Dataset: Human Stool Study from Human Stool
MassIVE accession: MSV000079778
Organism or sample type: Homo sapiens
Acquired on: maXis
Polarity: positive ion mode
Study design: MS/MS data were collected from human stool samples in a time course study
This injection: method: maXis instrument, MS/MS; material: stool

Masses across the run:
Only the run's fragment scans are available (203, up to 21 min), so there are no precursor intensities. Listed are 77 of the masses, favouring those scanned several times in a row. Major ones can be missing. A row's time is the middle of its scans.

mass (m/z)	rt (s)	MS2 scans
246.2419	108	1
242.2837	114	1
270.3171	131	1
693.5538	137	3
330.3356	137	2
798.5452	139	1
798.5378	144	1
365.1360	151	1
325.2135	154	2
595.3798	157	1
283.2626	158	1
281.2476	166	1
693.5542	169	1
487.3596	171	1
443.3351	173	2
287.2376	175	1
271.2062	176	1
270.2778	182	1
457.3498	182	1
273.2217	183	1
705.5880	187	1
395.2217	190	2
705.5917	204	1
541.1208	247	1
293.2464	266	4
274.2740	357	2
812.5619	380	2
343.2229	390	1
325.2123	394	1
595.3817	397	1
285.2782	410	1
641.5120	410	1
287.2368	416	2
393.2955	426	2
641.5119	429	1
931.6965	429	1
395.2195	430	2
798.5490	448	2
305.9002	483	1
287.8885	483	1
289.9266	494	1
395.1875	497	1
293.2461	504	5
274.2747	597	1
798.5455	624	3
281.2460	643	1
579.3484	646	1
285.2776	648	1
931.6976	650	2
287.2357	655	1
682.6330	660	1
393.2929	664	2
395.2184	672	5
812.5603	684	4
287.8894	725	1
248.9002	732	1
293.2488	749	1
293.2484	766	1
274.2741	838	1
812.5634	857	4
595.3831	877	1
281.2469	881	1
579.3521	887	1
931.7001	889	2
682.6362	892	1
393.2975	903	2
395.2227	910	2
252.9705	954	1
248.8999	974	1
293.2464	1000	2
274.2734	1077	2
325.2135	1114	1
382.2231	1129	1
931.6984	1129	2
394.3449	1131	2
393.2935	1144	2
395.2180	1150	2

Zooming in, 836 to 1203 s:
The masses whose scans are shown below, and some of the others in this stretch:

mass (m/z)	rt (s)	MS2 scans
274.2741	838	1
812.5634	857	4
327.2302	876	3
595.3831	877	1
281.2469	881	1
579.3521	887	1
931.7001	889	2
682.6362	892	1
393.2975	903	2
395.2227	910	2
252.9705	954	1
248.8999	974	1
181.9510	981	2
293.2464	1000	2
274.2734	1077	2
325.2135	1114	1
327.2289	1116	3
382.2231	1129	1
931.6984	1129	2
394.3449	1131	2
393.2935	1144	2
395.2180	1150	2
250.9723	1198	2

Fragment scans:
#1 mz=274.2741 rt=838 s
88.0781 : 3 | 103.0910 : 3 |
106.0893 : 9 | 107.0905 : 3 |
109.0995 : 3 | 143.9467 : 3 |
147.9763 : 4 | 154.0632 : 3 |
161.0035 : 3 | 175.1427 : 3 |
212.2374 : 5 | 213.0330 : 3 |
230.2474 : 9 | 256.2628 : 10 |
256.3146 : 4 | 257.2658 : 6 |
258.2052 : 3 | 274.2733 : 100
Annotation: Tentative composition C16H36NO2+.

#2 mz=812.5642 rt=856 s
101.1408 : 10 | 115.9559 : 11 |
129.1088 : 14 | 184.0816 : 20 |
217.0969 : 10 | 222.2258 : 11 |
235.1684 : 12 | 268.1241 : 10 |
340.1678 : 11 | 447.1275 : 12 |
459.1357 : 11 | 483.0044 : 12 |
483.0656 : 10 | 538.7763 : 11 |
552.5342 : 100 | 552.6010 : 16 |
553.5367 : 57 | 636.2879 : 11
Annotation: Tentative composition C41H83NO12P+.
Peaks: m/z 184.0816 C5H14NO6+ | m/z 217.0969 C10H18O3P+ | m/z 235.1684 C15H23O2+ | m/z 552.5342 C35H70NO3+ | m/z 553.5367 C39H69O+

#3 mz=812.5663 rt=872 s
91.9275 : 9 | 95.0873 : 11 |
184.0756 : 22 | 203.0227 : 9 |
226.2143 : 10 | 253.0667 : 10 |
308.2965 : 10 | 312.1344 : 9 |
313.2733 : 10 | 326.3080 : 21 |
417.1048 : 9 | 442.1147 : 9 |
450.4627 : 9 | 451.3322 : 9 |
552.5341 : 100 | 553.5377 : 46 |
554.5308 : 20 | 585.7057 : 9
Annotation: Fragments with one fitting formula: 95.0873 C7H11+. No formula scored well. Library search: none.

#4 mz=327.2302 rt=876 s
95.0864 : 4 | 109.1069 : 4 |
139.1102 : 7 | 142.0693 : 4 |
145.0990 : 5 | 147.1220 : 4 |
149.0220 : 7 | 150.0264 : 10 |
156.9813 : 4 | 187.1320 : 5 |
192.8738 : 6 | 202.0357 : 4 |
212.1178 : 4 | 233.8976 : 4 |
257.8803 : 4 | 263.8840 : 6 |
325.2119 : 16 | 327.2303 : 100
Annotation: Tentative composition C20H32NaO2+. Another ion of the same compound would help confirm this.

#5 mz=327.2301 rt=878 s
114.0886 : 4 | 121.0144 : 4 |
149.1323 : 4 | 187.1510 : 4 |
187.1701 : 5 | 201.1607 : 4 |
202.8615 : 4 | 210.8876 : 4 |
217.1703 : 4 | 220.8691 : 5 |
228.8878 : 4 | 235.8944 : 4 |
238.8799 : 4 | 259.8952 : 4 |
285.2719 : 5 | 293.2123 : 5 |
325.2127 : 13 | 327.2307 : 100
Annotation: Tentative composition C20H32NaO2+. Another ion of the same compound would help confirm this.

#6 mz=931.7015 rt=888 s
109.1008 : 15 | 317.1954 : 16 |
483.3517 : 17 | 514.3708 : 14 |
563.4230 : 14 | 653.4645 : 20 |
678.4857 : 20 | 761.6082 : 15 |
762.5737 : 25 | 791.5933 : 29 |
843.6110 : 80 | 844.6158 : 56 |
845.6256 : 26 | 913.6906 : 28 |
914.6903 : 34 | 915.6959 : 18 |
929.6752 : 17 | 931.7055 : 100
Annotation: Tentative composition C57H96NaO8+.
Peaks: m/z 109.1008 C8H13+ | m/z 483.3517 C31H47O4+ | m/z 563.4230 C32H60NaO6+ | m/z 843.6110 C52H84NaO7+ (C5H12O lost) | m/z 913.6906 C57H94NaO7+ (H2O lost) | m/z 931.7055 precursor

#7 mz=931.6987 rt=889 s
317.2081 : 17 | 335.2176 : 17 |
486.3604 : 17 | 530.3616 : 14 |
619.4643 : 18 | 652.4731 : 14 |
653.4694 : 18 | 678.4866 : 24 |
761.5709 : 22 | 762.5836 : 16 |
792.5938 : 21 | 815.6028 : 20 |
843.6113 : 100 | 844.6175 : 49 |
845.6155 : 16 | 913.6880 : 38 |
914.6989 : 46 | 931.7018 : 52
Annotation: Tentative composition C57H96NaO8+.
Peaks: m/z 335.2176 C18H32NaO4+ | m/z 653.4694 C39H66NaO6+ | m/z 843.6113 C52H84NaO7+ (C5H12O lost) | m/z 913.6880 C57H94NaO7+ (H2O lost) | m/z 931.7018 precursor

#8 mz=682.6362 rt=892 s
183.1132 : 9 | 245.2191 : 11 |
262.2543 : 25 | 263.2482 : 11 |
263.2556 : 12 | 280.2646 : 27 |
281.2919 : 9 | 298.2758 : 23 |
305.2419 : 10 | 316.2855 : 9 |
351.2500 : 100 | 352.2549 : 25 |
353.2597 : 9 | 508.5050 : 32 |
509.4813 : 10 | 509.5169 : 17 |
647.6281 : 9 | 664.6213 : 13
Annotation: Tentatively the lipid Cer 42:1;O4 (C42H83NO5, [M+H]+).
Peaks: m/z 262.2543 C18H32N+ | m/z 280.2646 C18H34NO+ | m/z 298.2758 C18H36NO2+ | m/z 316.2855 C18H38NO3+ | m/z 351.2500 C21H35O4+ | m/z 508.5050 C33H66NO2+ | m/z 664.6213 C42H82NO4+ (H2O lost)

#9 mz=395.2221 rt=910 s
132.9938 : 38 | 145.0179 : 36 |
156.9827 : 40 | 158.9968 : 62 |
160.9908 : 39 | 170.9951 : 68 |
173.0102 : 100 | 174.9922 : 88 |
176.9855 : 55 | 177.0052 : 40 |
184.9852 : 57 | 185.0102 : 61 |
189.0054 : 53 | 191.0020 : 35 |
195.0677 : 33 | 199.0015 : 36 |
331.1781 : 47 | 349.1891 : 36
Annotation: Likely metal adduct ion. A better scan would help confirm this.

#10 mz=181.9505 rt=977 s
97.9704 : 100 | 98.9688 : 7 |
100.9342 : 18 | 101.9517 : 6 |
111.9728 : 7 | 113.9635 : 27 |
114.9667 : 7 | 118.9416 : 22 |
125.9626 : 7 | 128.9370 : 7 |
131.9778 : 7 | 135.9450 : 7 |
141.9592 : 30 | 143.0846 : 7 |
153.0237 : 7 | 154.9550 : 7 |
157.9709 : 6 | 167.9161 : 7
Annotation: Likely inorganic or metal-containing ion. A better scan would help confirm this.

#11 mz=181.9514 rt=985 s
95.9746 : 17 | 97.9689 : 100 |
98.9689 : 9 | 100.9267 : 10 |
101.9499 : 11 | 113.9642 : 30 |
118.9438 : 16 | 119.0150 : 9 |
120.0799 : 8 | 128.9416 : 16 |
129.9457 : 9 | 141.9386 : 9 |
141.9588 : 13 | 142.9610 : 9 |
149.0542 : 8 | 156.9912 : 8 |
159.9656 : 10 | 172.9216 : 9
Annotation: Likely inorganic or metal-containing ion. A better scan would help confirm this.

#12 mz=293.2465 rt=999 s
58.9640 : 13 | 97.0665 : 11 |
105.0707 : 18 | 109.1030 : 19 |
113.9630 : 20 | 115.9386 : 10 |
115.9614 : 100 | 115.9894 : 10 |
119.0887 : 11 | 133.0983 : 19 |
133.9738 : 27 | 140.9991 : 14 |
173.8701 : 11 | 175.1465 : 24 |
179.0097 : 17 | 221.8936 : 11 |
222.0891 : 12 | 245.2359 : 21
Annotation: Fragments with one fitting formula: 109.1030 C8H13+, 97.0665 C6H9O+. No formula scored well. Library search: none.

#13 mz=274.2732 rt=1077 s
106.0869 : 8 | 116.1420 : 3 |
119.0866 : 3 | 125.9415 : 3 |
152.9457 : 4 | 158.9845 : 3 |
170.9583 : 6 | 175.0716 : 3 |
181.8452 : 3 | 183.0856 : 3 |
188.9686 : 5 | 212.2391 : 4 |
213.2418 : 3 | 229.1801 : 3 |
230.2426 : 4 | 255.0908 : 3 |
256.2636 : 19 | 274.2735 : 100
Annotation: Tentative composition C16H36NO2+.

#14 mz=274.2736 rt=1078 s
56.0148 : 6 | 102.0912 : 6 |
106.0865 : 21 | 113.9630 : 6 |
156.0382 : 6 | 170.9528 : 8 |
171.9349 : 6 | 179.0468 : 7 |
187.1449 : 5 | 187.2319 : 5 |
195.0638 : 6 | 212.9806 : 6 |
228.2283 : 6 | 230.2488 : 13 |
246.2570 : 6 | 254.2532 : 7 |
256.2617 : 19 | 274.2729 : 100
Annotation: Tentative composition C16H36NO2+.

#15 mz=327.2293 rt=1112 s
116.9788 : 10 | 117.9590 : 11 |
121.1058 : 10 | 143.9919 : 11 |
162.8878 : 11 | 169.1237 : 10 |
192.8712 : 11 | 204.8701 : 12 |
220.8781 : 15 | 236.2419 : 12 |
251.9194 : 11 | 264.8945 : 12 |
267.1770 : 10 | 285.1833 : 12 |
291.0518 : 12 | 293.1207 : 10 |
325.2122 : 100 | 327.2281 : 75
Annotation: Precursor loses C3H6 to 285.1833. No formula scored well. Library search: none.

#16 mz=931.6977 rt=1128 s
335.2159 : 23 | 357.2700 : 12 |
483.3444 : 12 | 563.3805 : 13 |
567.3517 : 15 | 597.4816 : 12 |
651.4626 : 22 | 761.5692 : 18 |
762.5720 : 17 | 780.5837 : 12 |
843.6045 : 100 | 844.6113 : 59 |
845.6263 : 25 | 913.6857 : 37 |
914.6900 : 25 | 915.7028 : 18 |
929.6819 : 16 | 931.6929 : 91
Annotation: Tentative composition C57H96NaO8+.
Peaks: m/z 335.2159 C18H32NaO4+ | m/z 843.6045 C52H84NaO7+ (C5H12O lost) | m/z 913.6857 C57H94NaO7+ (H2O lost) | m/z 931.6929 precursor

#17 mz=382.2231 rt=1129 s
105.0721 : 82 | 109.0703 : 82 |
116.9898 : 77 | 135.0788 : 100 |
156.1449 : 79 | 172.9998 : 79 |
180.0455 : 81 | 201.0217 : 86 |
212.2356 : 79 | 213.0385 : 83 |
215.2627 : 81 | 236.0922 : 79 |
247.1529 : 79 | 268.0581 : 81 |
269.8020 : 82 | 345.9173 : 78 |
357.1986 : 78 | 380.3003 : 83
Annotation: Tentative composition C20H32NO6+.

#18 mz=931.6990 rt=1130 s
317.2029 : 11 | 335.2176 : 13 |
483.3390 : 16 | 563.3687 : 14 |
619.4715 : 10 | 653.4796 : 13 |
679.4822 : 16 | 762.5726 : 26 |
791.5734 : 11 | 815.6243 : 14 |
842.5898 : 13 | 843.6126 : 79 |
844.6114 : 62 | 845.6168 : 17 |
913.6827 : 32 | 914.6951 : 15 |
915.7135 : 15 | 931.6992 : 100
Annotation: Tentative composition C57H96NaO8+.
Peaks: m/z 335.2176 C18H32NaO4+ | m/z 483.3390 C29H48NaO4+ | m/z 843.6126 C52H84NaO7+ (C5H12O lost) | m/z 913.6827 C57H94NaO7+ (H2O lost) | m/z 931.6992 precursor

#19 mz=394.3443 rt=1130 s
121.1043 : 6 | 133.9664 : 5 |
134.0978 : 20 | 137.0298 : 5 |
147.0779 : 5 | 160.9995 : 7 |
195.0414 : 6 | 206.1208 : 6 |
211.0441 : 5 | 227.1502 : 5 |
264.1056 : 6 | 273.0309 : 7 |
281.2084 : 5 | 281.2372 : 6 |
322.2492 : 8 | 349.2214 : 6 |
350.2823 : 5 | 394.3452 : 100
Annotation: Tentative composition C28H44N+. A better scan would help confirm this.

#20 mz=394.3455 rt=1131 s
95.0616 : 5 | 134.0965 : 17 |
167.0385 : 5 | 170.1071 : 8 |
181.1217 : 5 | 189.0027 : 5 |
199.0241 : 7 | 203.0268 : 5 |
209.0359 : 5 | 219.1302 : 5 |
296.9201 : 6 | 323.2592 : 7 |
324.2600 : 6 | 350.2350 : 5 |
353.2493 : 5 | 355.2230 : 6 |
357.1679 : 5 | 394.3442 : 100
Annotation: Tentative composition C28H44N+. A better scan would help confirm this.

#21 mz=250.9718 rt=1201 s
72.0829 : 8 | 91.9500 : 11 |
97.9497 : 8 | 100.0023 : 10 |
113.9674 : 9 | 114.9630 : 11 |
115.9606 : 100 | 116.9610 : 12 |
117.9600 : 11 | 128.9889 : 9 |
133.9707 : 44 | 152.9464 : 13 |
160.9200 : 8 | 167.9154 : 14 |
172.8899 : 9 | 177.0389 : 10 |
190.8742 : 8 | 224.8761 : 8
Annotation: Fragments with one fitting formula: 100.0023 C3H2NO3+. No formula scored well. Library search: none.

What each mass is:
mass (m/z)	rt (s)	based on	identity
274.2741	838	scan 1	tentatively C16H36NO2+
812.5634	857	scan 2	tentatively C41H83NO12P+
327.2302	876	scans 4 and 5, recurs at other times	tentatively C20H32NaO2+ (perhaps background, or a peak's tail)
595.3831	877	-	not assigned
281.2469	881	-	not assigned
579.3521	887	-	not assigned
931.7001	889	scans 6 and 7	tentatively C57H96NaO8+
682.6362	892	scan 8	tentatively Cer 42:1;O4, C42H83NO5 [M+H]+
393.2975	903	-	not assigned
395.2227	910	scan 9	probably a metal adduct ion
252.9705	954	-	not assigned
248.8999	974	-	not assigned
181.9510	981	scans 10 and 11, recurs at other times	probably an inorganic or metal-containing ion (perhaps background, or a peak's tail)
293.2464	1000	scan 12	not assigned
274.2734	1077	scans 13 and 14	tentatively C16H36NO2+
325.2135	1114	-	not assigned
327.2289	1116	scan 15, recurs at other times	not assigned (perhaps background, or a peak's tail)
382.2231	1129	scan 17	tentatively C20H32NO6+
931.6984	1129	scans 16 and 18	tentatively C57H96NaO8+
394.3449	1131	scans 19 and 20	tentatively C28H44N+
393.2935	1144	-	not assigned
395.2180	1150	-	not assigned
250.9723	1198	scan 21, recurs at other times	not assigned (perhaps background, or a peak's tail)